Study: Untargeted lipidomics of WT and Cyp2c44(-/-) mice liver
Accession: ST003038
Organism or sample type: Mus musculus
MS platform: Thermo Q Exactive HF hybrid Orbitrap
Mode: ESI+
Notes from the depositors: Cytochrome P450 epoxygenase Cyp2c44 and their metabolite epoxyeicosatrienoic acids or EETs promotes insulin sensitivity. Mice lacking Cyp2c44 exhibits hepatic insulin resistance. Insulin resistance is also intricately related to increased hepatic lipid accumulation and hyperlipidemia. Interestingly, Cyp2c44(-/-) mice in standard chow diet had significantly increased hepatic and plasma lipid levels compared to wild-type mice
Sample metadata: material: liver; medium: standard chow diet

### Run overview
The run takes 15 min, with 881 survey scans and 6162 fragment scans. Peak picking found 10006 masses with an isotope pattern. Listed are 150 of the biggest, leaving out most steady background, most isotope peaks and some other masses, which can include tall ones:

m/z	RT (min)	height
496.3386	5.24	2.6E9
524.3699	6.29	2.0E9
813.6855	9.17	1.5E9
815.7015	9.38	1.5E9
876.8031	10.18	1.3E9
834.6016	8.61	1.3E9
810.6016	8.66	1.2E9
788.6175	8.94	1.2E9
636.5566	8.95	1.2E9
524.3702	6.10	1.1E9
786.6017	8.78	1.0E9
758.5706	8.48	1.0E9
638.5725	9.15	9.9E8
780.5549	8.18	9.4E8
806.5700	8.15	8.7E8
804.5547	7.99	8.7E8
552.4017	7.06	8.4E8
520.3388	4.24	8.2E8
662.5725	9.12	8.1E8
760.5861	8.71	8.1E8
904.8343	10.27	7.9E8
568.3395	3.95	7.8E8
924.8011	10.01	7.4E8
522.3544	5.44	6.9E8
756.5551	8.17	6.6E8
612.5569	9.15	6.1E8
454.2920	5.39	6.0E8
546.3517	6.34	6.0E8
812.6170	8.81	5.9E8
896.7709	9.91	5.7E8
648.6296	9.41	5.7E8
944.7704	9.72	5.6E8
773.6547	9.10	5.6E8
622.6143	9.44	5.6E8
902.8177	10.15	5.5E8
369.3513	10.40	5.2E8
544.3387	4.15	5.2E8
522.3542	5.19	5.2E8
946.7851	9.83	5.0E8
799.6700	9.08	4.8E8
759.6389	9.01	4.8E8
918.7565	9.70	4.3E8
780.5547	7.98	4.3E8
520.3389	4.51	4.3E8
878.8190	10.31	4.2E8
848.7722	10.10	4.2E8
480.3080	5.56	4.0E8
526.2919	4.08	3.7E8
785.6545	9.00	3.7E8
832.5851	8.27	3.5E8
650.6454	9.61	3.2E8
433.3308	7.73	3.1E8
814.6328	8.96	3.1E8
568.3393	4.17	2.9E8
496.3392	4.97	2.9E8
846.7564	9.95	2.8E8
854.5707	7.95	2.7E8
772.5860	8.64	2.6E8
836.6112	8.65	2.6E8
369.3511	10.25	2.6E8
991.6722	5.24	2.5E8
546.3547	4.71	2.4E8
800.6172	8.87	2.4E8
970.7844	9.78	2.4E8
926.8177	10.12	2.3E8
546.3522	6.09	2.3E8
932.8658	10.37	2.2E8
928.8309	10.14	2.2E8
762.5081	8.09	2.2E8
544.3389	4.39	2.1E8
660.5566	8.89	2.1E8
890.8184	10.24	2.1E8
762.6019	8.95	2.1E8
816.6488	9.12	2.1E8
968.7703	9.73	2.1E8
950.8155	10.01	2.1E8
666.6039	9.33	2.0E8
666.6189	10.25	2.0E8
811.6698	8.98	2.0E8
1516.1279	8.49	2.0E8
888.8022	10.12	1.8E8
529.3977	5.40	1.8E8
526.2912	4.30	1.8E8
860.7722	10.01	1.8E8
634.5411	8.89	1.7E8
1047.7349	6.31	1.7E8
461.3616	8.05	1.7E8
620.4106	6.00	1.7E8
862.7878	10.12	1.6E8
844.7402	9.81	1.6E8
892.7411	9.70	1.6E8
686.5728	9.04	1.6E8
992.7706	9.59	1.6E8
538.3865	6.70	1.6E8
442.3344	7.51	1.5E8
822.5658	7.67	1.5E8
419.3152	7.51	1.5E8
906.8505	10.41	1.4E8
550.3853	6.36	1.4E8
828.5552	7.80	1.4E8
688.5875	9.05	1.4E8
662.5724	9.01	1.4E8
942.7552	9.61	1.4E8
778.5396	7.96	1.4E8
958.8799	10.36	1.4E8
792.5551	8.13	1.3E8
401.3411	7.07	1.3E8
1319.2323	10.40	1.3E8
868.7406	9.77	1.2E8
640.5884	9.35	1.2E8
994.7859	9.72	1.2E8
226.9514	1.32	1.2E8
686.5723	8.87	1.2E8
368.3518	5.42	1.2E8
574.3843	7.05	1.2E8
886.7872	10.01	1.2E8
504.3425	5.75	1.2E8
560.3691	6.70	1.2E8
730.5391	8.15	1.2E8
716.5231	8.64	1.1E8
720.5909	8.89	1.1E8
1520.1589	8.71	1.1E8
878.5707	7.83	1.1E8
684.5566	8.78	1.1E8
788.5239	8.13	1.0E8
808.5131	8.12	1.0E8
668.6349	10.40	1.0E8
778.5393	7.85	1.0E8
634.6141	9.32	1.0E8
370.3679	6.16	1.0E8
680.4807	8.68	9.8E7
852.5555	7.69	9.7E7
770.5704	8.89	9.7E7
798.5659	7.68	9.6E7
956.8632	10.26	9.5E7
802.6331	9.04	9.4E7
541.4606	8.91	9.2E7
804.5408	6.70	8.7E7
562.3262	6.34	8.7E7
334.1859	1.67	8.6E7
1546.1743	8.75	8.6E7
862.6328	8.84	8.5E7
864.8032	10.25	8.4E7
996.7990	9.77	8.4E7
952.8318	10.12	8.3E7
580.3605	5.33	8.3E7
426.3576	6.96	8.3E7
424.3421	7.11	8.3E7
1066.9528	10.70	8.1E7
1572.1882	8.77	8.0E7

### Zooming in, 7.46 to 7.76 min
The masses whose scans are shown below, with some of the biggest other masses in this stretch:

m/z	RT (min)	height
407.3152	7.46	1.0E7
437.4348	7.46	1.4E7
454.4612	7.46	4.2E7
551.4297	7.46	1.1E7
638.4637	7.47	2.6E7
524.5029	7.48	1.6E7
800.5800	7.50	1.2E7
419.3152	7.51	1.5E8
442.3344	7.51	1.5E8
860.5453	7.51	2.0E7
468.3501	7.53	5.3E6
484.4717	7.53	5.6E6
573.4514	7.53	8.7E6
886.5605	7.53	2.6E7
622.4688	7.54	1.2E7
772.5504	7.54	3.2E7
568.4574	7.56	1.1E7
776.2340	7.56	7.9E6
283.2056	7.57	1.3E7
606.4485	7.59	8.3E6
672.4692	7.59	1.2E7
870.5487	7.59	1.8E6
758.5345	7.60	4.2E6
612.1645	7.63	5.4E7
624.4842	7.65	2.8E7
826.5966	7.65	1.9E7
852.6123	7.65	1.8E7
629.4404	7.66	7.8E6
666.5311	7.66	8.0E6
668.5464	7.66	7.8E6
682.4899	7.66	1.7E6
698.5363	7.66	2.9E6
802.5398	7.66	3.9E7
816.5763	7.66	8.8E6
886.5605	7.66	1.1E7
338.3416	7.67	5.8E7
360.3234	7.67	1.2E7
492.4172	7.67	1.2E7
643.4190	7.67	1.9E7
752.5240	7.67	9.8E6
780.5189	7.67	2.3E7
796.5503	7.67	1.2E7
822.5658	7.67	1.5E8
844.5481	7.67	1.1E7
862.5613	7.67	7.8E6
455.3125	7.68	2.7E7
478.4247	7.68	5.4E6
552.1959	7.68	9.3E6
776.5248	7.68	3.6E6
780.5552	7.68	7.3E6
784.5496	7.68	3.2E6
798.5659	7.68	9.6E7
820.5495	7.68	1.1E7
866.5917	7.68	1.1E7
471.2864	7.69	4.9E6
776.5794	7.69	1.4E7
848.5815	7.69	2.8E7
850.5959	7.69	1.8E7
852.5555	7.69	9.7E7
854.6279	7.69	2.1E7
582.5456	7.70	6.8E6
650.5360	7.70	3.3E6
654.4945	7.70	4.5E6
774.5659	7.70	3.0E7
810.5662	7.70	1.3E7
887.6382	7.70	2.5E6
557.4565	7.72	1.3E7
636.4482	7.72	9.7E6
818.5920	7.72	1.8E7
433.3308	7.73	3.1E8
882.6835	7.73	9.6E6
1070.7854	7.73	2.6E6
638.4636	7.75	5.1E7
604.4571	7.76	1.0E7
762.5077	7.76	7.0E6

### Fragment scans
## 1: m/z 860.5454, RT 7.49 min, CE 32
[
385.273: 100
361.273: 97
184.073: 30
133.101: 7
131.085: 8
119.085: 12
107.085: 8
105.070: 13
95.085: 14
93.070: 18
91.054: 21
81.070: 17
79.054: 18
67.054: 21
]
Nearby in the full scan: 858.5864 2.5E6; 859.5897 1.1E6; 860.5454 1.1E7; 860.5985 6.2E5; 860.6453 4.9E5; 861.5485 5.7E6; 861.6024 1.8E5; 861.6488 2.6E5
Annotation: Ion formula C48H79NO10P+; adduct and structure open. (p = 0.98).
Annotated peaks:
- 67.054: C5H7+
- 79.054: C6H7+
- 81.070: C6H9+
- 91.054: C7H7+
- 93.070: C7H9+
- 95.085: C7H11+
- 105.070: C8H9+
- 107.085: C8H11+
- 119.085: C9H11+
- 131.085: C10H11+
- 133.101: C10H13+
- 184.073: C5H15NO4P+
- 361.273: C23H37O3+

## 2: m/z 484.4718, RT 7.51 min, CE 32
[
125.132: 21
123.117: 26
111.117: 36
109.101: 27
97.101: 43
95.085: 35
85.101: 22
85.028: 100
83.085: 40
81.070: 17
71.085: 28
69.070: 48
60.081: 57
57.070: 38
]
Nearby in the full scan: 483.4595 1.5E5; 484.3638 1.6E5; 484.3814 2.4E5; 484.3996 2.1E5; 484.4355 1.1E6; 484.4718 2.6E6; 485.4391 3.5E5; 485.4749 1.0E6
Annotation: Ion formula probably C30H62NO3+. The call may need more than this one scan. (p = 0.64).
Annotated peaks:
- 57.070: C4H9+
- 60.081: C3H10N+
- 69.070: C5H9+
- 71.085: C5H11+
- 81.070: C6H9+
- 83.085: C6H11+
- 85.028: C4H5O2+
- 85.101: C6H13+
- 95.085: C7H11+
- 97.101: C7H13+
- 109.101: C8H13+
- 111.117: C8H15+
- 125.132: C9H17+

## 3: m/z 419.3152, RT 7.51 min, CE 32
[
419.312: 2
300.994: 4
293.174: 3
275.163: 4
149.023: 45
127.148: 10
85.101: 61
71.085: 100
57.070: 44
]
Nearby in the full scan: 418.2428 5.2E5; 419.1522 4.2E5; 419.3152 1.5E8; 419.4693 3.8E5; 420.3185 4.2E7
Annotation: C26H43O4+; most likely C26H42O4 as [M+H]+. No structure assigned. (p = 0.96).
Annotated peaks:
- 57.070: C4H9+
- 71.085: C5H11+
- 85.101: C6H13+
- 127.148: C9H19+
- 149.023: C8H5O3+
- 419.312: C26H43O4+ precursor

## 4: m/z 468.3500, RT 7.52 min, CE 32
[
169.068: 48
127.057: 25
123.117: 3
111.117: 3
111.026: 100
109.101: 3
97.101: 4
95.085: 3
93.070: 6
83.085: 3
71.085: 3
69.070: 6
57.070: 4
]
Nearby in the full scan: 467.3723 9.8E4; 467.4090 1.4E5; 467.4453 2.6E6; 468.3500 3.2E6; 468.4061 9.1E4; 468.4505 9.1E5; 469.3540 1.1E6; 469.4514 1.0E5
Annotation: Ranked ion formulas (unconfirmed): C27H50NO3S+, score 0.80. The first would be C27H49NO3S as [M+H]+. Under C27H50NO3S+: assigned ions: 169.068 C9H13OS+, 127.057 C7H11S+, 111.026 C6H7S+, 97.101 C7H13+, 93.070 C7H9+, 69.070 C5H9+.

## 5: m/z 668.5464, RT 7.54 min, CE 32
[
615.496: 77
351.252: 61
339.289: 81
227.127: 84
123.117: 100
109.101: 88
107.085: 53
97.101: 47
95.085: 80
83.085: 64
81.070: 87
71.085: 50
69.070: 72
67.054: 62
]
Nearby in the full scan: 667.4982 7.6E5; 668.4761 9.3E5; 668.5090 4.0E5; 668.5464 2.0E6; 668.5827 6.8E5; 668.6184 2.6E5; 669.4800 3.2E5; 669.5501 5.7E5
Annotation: Ion formula probably C39H74NO7+. The spectrum may be mixed.
Annotated peaks:
- 67.054: C5H7+
- 69.070: C5H9+
- 71.085: C5H11+
- 81.070: C6H9+
- 83.085: C6H11+
- 95.085: C7H11+
- 97.101: C7H13+
- 107.085: C8H11+
- 109.101: C8H13+
- 227.127: C12H19O4+
- 339.289: C21H39O3+
- 351.252: C21H35O4+
- 615.496: C39H67O5+

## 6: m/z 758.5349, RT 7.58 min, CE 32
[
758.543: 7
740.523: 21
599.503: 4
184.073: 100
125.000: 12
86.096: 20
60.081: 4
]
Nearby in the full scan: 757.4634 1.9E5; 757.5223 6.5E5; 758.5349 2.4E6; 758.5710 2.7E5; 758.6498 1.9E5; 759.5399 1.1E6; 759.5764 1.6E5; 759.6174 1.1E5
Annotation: Ion formula probably C41H77NO9P+. (p = 0.68).
Annotated peaks:
- 60.081: C3H10N+
- 86.096: C5H12N+
- 125.000: C2H6O4P+
- 184.073: C5H15NO4P+
- 740.523: C41H75NO8P+

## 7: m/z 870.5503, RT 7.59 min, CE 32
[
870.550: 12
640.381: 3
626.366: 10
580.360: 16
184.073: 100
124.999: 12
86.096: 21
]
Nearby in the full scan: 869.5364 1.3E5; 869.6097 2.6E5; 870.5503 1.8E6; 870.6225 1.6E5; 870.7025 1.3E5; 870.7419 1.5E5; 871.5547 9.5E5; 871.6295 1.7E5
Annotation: Ion formula probably C46H81NO12P+. (p = 0.76).
Chance of each structure:
- 15% CCCCCC(O)C=CC1C(=O)CC(O)C1CCCCCCC(=O)OC(COC(=O)CCCCCCCCc1oc(CCC)c(C)c1C)COP(=O)(O)OCC[N+](C)(C)C as [M+H]+
- 8% CCCCCC(O)C=CC1C(=O)CC(O)C1CCCCCCC(=O)OCC(COP(=O)(O)OCC[N+](C)(C)C)OC(=O)CCCCCCCCc1oc(CCC)c(C)c1C as [M+H]+
- 3% CCC=CCC(C=CC1C2CC(OO2)C1CC=CCCCC(=O)OC(COC(=O)CCCCCCCC=CCCCCCCCC)COP(=O)([O-])OCC[N+](C)(C)C)OO as [M+H]+
- 74% not listed
Annotated peaks:
- 86.096: C5H12N+
- 124.999: C2H6O4P+
- 184.073: C5H15NO4P+
- 580.360: C28H55NO9P+
- 626.366: C29H57NO11P+
- 870.550: C46H81NO12P+ precursor

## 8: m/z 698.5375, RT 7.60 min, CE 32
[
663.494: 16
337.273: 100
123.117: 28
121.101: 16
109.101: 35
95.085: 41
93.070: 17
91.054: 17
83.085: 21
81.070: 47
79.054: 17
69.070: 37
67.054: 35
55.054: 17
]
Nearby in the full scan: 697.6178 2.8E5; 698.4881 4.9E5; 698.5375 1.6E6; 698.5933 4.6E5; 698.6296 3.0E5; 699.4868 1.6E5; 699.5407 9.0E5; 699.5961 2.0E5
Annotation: Ion formula probably C43H72NO6+.
Annotated peaks:
- 55.054: C4H7+
- 67.054: C5H7+
- 69.070: C5H9+
- 79.054: C6H7+
- 81.070: C6H9+
- 83.085: C6H11+
- 91.054: C7H7+
- 93.070: C7H9+
- 95.085: C7H11+
- 109.101: C8H13+
- 337.273: C21H37O3+
- 663.494: C43H67O5+

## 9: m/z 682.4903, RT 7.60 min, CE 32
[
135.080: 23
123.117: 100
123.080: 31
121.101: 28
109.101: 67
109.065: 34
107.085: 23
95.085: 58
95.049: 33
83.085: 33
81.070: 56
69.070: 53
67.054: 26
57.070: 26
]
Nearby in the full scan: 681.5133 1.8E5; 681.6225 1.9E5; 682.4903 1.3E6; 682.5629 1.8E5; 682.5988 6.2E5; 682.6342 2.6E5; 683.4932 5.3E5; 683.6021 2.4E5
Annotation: Ranked ion formulas (unconfirmed): C38H68NO9+, score 0.50. Under C38H68NO9+: assigned ions: 135.080 C9H11O+, 109.101 C8H13+, 109.065 C7H9O+, 107.085 C8H11+, 95.085 C7H11+, 95.049 C6H7O+, 83.085 C6H11+, 81.070 C6H9+, 69.070 C5H9+, 67.054 C5H7+, 57.070 C4H9+.

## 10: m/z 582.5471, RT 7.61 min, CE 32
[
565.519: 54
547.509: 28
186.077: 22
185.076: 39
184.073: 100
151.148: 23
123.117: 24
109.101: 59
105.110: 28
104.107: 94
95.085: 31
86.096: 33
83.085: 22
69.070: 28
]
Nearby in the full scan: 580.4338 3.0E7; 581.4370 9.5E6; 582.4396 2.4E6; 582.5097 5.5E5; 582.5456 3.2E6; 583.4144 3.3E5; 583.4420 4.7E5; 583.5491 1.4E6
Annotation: Mass differences fit NH3 to 565.519, H2O + NH3 to 547.509. By mass alone: 151.148 C11H19+, 109.101 C8H13+, 104.107 C5H14NO+, 95.085 C7H11+, 86.096 C5H12N+, 83.085 C6H11+, 69.070 C5H9+.

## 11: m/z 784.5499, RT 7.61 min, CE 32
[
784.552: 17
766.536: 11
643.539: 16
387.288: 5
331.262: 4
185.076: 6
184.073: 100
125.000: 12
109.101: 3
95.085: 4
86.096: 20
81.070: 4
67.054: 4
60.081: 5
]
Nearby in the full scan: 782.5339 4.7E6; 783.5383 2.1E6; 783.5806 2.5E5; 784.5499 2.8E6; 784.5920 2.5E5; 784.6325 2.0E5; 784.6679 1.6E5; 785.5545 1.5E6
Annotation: Ion formula probably C43H79NO9P+. (p = 0.86).
Annotated peaks:
- 60.081: C3H10N+
- 81.070: C6H9+
- 86.096: C5H12N+
- 95.085: C7H11+
- 125.000: C2H6O4P+
- 184.073: C5H15NO4P+
- 331.262: C22H35O2+
- 387.288: C25H39O3+
- 643.539: C38H76O5P+
- 766.536: C43H77NO8P+
- 784.552: C43H79NO9P+ precursor

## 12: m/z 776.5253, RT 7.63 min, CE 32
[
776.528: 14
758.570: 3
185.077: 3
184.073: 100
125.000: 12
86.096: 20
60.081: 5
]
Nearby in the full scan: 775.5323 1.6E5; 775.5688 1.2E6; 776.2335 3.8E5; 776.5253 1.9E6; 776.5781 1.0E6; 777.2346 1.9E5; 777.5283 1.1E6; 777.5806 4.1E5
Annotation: PC 36:7, C44H74NO8P, [M+H]+; phosphatidylcholine by its class-specific fragments.
Annotated peaks:
- 60.081: C3H10N+
- 86.096: C5H12N+
- 125.000: C2H6O4P+
- 184.073: C5H15NO4P+
- 776.528: C44H75NO8P+ precursor

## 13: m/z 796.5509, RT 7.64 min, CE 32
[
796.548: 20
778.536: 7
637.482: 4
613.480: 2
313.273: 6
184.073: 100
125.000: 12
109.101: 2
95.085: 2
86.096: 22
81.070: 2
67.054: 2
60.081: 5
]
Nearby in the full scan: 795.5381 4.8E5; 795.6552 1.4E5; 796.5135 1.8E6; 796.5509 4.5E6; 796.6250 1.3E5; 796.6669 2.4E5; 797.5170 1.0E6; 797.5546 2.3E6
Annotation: Ion formula probably C42H80NNaO9P+. (p = 0.87). Class: Glycerophospholipids. This ion alone may not settle the call.
Annotated peaks:
- 60.081: C3H10N+
- 86.096: C5H12N+
- 313.273: C19H37O3+
- 778.536: C42H78NNaO8P+
- 796.548: C42H80NNaO9P+ precursor

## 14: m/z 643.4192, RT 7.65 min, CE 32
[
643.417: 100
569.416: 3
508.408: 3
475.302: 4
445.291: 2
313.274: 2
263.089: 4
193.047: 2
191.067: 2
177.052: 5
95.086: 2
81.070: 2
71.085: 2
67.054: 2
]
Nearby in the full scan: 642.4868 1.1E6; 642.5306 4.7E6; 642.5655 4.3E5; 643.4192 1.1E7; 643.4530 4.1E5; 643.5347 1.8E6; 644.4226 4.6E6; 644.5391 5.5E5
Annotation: C36H60NaO8+; most likely C36H60O8 as [M+Na]+. No structure assigned. A better scan would help confirm this. (p = 0.89).
Chance of each structure for C36H60O8 [M+Na]+:
- 14% COC1=CC(C)=CC(C)C(O)C(C)CC(C)=CC=CC(OC)C(C(C)C(O)C(C)C2CC(OC)C(C)C(C(C)C)O2)OC1=O
- 86% not listed
Annotated peaks:
- 67.054: C5H7+
- 71.085: C5H11+
- 81.070: C6H9+
- 95.086: C7H11+
- 177.052: C8H10NaO3+
- 191.067: C9H12NaO3+
- 193.047: C8H10NaO4+
- 263.089: C12H16NaO5+
- 313.274: C19H37O3+
- 445.291: C25H42NaO5+
- 569.416: C34H58NaO5+
- 643.417: C36H60NaO8+ precursor

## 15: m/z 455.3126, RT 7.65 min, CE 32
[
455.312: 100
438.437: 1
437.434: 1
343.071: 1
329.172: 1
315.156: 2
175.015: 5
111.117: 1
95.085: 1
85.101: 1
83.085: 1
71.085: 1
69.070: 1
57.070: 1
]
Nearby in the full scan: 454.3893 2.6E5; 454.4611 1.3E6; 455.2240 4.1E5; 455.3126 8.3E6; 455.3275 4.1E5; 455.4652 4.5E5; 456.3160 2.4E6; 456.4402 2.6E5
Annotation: C27H44NaO4+; most likely C27H44O4 as [M+Na]+. No structure assigned. (p = 0.75).
Chance of each structure for C27H44O4 [M+Na]+:
- 9% CC(C)CCCCCCCOC(=O)c1ccccc1C(=O)OCCCCCCC(C)C
- 8% 2-O-decyl 1-O-nonyl benzene-1,2-dicarboxylate, CCCCCCCCCCOC(=O)c1ccccc1C(=O)OCCCCCCCCC
- 83% not listed
Annotated peaks:
- 57.070: C4H9+
- 69.070: C5H9+
- 71.085: C5H11+
- 83.085: C6H11+
- 85.101: C6H13+
- 95.085: C7H11+
- 111.117: C8H15+
- 315.156: C17H24NaO4+
- 329.172: C18H26NaO4+
- 455.312: C27H44NaO4+ precursor

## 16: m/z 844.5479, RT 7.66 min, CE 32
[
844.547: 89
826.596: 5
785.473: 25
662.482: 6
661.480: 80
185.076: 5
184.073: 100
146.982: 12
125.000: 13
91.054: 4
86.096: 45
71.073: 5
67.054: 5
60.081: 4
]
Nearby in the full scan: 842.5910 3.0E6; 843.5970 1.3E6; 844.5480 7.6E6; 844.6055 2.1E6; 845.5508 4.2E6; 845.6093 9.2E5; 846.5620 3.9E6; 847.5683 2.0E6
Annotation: Ion formula probably C46H80NNaO9P+. (p = 0.64).
Annotated peaks:
- 60.081: C3H10N+
- 67.054: C5H7+
- 86.096: C5H12N+
- 91.054: C7H7+
- 146.982: C2H5NaO4P+
- 785.473: C43H71NaO9P+
- 844.547: C46H80NNaO9P+ precursor

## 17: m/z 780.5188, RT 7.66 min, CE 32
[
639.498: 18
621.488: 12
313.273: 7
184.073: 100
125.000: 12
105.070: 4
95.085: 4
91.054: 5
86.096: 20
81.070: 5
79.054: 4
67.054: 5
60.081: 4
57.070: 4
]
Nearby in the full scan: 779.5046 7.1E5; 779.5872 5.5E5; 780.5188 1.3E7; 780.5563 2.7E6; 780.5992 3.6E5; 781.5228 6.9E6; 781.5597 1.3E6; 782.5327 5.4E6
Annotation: Ion formula C43H75NO9P+; adduct and structure open. (p = 0.95).
Annotated peaks:
- 57.070: C4H9+
- 60.081: C3H10N+
- 67.054: C5H7+
- 81.070: C6H9+
- 86.096: C5H12N+
- 91.054: C7H7+
- 95.085: C7H11+
- 125.000: C2H6O4P+
- 184.073: C5H15NO4P+
- 313.273: C19H37O3+
- 639.498: C41H67O5+

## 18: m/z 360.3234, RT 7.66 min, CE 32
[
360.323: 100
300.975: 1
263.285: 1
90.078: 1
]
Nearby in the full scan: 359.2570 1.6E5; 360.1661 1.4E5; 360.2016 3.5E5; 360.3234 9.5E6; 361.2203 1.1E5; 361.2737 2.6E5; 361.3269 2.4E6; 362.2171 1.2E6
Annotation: Ion formula C22H43NNaO+; adduct and structure open. This ion alone may not settle the call.

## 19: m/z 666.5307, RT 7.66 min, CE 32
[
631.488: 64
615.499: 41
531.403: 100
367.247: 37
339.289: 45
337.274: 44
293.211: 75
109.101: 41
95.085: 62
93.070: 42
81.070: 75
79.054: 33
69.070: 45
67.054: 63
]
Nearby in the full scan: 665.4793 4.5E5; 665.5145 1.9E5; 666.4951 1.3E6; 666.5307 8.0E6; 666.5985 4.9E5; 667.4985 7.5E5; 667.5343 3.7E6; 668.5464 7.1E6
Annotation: C39H72NO7+; most likely C39H68O7 as [M+NH4]+. No structure assigned. (p = 0.76).
Annotated peaks:
- 67.054: C5H7+
- 69.070: C5H9+
- 79.054: C6H7+
- 81.070: C6H9+
- 93.070: C7H9+
- 95.085: C7H11+
- 109.101: C8H13+
- 293.211: C18H29O3+
- 337.274: C21H37O3+
- 339.289: C21H39O3+
- 367.247: C21H35O5+

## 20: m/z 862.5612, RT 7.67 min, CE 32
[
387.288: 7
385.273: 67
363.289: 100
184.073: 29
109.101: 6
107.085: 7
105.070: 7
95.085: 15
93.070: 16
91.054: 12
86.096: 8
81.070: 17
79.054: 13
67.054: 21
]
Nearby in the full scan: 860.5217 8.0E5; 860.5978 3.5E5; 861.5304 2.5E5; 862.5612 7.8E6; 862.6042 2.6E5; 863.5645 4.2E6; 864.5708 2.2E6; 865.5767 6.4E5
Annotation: C48H81NO10P+; most likely C48H80NO10P as [M+H]+. No structure assigned. (p = 0.91). Class: Glycerophospholipids.
Annotated peaks:
- 67.054: C5H7+
- 79.054: C6H7+
- 81.070: C6H9+
- 86.096: C5H12N+
- 91.054: C7H7+
- 93.070: C7H9+
- 95.085: C7H11+
- 105.070: C8H9+
- 107.085: C8H11+
- 109.101: C8H13+
- 184.073: C5H15NO4P+
- 363.289: C23H39O3+
- 387.288: C25H39O3+

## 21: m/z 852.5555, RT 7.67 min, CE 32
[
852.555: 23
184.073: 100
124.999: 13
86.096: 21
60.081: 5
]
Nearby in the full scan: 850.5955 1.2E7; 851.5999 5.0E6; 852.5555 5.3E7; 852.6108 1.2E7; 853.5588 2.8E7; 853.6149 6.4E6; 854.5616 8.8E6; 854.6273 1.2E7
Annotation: PC 42:11, C50H78NO8P, [M+H]+; phosphatidylcholine by its class-specific fragments.
Annotated peaks:
- 60.081: C3H10N+
- 86.096: C5H12N+
- 124.999: C2H6O4P+
- 184.073: C5H15NO4P+
- 852.555: C50H79NO8P+ precursor

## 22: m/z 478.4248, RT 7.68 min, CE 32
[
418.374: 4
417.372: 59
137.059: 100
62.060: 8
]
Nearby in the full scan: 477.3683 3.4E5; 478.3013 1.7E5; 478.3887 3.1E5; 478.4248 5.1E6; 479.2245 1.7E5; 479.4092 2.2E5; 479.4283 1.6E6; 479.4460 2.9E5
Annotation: Ion formula probably C30H56NO3+. (p = 0.77).
Annotated peaks:
- 62.060: C2H8NO+
- 137.059: C8H9O2+
- 417.372: C28H49O2+

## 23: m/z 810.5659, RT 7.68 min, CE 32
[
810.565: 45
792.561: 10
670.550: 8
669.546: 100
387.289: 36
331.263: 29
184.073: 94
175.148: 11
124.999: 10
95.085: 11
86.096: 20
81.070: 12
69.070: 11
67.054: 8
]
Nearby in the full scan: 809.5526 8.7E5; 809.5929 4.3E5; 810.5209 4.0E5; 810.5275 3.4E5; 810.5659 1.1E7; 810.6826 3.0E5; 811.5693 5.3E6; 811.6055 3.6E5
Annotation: Ion formula probably C45H81NO9P+. (p = 0.74).
Annotated peaks:
- 67.054: C5H7+
- 69.070: C5H9+
- 81.070: C6H9+
- 86.096: C5H12N+
- 95.085: C7H11+
- 124.999: C2H6O4P+
- 175.148: C13H19+
- 184.073: C5H15NO4P+
- 331.263: C22H35O2+
- 387.289: C25H39O3+
- 669.546: C43H73O5+
- 810.565: C45H81NO9P+ precursor

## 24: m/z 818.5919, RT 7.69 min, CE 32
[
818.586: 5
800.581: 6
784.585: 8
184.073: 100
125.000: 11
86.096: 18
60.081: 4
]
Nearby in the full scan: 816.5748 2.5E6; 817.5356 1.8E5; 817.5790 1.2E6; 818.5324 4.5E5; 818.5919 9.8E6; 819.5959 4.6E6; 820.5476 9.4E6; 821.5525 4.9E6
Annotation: Tentatively the lipid PC 36:2;O2 (C44H84NO10P, [M+H]+). (p = 0.67).
Annotated peaks:
- 86.096: C5H12N+
- 125.000: C2H6O4P+
- 184.073: C5H15NO4P+
- 800.581: C44H83NO9P+
- 818.586: C44H85NO10P+ precursor

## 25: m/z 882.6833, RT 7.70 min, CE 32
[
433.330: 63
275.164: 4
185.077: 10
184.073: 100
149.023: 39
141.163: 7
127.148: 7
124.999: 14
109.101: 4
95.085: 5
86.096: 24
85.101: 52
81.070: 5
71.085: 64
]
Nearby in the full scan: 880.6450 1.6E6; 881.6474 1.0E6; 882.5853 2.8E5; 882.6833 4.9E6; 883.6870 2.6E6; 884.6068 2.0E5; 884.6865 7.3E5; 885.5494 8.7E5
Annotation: By mass alone: 141.163 C10H21+, 127.148 C9H19+, 95.085 C7H11+, 86.096 C5H12N+, 85.101 C6H13+, 81.070 C6H9+, 71.085 C5H11+.

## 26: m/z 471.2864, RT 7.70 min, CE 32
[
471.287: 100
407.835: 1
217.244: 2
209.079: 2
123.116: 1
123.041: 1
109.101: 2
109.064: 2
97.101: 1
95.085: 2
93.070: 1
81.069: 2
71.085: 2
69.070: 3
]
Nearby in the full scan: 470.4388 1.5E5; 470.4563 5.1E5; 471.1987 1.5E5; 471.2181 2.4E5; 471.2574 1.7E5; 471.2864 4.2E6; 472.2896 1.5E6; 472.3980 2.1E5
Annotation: Appears at about the same time as scan 15, and the two masses fit one molecule, C27H44O4, as [M+Na]+ there and [M+K]+ here. [M+K]+ of C27H44O4; a weak lead is 2-O-(8-methylnonyl) 1-O-nonyl benzene-1,2-dicarboxylate, CCCCCCCCCOC(=O)c1ccccc1C(=O)OCCCCCCCC(C)C or something close to it. (p = 0.51). Class: Benzene and substituted derivatives. This ion alone may not settle the call.
Annotated peaks:
- 69.070: C5H9+
- 71.085: C5H11+
- 81.069: C6H9+
- 93.070: C7H9+
- 95.085: C7H11+
- 97.101: C7H13+
- 109.064: C7H9O+
- 109.101: C8H13+
- 471.287: C27H44KO4+ precursor

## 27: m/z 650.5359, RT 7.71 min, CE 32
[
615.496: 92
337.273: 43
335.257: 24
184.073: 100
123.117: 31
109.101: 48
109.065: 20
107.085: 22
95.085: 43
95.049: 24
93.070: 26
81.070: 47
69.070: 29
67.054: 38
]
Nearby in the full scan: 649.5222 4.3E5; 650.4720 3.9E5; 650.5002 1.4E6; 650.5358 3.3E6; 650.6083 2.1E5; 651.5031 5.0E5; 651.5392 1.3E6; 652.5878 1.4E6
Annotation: Mass differences fit H2O + NH3 to 615.496. By mass alone: 109.101 C8H13+, 107.085 C8H11+, 95.085 C7H11+, 93.070 C7H9+, 81.070 C6H9+, 69.070 C5H9+, 67.054 C5H7+.

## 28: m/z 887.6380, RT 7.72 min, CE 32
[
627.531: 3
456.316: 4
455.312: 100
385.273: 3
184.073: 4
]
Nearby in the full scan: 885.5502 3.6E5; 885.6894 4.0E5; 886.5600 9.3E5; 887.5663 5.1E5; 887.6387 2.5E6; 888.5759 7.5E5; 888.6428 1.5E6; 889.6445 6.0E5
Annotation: Elutes with scan 26, and the two masses fit one molecule, C27H44O4, as [M+K]+ there and [2M+Na]+ here. [2M+Na]+ of C27H44O4; a weak lead is 2-O-(8-methylnonyl) 1-O-nonyl benzene-1,2-dicarboxylate, CCCCCCCCCOC(=O)c1ccccc1C(=O)OCCCCCCCC(C)C or something close to it. This ion alone may not settle the call. (p = 0.51)

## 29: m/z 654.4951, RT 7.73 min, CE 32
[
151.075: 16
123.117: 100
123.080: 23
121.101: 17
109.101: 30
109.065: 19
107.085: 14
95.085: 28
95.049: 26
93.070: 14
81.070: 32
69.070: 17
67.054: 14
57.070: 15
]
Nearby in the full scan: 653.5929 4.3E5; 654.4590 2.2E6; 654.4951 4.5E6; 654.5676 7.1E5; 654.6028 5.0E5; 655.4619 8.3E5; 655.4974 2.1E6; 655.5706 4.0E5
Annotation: C37H68NO8+; most likely C37H64O8 as [M+NH4]+. No structure assigned. (p = 0.80).
Annotated peaks:
- 57.070: C4H9+
- 67.054: C5H7+
- 69.070: C5H9+
- 81.070: C6H9+
- 93.070: C7H9+
- 95.049: C6H7O+
- 95.085: C7H11+
- 107.085: C8H11+
- 109.065: C7H9O+
- 109.101: C8H13+
- 151.075: C9H11O2+

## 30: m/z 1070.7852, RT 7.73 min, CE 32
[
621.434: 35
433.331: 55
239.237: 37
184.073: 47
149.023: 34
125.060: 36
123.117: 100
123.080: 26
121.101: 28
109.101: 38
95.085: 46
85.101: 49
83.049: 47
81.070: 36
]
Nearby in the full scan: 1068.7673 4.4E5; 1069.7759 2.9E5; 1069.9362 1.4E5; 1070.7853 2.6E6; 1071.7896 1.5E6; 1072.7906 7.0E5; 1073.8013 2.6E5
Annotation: By mass alone: 109.101 C8H13+, 95.085 C7H11+, 85.101 C6H13+, 81.070 C6H9+.

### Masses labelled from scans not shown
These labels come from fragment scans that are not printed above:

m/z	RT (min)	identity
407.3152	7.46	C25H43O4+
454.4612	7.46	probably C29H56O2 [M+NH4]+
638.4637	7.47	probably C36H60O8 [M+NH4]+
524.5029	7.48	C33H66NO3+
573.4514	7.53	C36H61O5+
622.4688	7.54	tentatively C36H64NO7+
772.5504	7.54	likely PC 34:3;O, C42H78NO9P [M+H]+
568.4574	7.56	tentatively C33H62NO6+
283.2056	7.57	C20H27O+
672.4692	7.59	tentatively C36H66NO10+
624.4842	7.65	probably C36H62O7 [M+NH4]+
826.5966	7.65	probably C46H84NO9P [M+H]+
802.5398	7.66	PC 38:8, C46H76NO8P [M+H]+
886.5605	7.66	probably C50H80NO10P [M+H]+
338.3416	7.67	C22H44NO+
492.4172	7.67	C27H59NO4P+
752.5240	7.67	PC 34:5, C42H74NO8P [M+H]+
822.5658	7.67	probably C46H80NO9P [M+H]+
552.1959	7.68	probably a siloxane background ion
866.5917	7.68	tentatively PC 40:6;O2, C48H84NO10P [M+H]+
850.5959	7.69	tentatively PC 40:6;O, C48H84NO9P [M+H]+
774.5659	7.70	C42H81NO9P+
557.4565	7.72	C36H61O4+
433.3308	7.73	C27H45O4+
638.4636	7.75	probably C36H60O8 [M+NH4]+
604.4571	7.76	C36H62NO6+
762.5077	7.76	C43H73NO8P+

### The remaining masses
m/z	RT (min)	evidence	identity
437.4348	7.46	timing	probably [M+H]+ of the molecule that gives 454.4612 (C29H56O2)
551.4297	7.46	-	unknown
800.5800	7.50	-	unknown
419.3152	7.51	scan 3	probably C26H42O4 [M+H]+
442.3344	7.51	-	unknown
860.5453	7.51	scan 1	C48H79NO10P+
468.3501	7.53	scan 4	unknown
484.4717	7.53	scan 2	tentatively C30H62NO3+
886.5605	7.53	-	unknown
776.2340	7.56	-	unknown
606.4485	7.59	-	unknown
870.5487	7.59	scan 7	tentatively C46H81NO12P+
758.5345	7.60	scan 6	tentatively C41H77NO9P+
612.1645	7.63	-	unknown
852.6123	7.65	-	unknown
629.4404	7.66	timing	probably [M+Na]+ of the molecule that gives 624.4842 (C36H62O7)
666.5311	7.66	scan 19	probably C39H68O7 [M+NH4]+
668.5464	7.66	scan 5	tentatively C39H74NO7+ (the spectrum may be mixed)
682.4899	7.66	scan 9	unknown
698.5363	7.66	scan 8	tentatively C43H72NO6+
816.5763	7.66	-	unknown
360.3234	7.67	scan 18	probably C22H43NNaO+
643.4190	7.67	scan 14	probably C36H60O8 [M+Na]+
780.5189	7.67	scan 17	C43H75NO9P+
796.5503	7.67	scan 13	tentatively C42H80NNaO9P+
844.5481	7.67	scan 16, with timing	probably [M+Na]+ of the molecule that gives 822.5658 (C46H80NO9P)
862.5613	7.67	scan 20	probably C48H80NO10P [M+H]+
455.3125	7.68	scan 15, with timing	probably [M+Na]+ of the molecule that gives 471.2864 (C27H44O4), usually a lab contaminant
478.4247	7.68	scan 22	tentatively C30H56NO3+
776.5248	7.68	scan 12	PC 36:7, C44H74NO8P [M+H]+
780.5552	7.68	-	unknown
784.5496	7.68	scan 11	tentatively C43H79NO9P+
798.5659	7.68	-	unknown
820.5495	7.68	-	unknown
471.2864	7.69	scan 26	tentatively 2-O-(8-methylnonyl) 1-O-nonyl benzene-1,2-dicarboxylate or an isomer, C27H44O4 [M+K]+, usually a lab contaminant
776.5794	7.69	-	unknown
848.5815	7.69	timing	probably [M+H-H2O]+ of the molecule that gives 866.5917 (tentatively PC 40:6;O2)
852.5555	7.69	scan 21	PC 42:11, C50H78NO8P [M+H]+
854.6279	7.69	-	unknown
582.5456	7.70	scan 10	unknown
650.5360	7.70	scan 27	unknown
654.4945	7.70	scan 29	probably C37H64O8 [M+NH4]+
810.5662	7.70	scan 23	tentatively C45H81NO9P+
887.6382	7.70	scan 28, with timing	probably [2M+Na]+ of the molecule that gives 471.2864 (C27H44O4), usually a lab contaminant
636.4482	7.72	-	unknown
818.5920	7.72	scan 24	tentatively PC 36:2;O2, C44H84NO10P [M+H]+
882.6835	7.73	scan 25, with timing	probably [2M+NH4]+ of the molecule that gives 433.3308 (C27H44O4)
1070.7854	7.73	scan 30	unknown

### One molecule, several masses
- At 7.46 min, 2 masses probably come from one molecule, C29H56O2: 454.4612 [M+NH4]+ and 437.4348 [M+H]+.
- At 7.65 min, 2 masses probably come from one molecule, C36H62O7: 624.4842 [M+NH4]+ and 629.4404 [M+Na]+.
- At 7.67 min, 2 masses probably come from one molecule, C46H80NO9P: 822.5658 [M+H]+ and 844.5481 [M+Na]+.
- At 7.68 min, 2 masses probably come from one molecule, tentatively PC 40:6;O2 (C48H84NO10P): 866.5917 [M+H]+ and 848.5815 [M+H-H2O]+.
- At 7.69 min, 3 masses probably come from one molecule, tentatively 2-O-(8-methylnonyl) 1-O-nonyl benzene-1,2-dicarboxylate or an isomer (C27H44O4), usually a lab contaminant: 471.2864 [M+K]+, 455.3125 [M+Na]+ and 887.6382 [2M+Na]+.
- At 7.73 min, 2 masses probably come from one molecule, C27H44O4: 433.3308 [M+H]+ and 882.6835 [2M+NH4]+.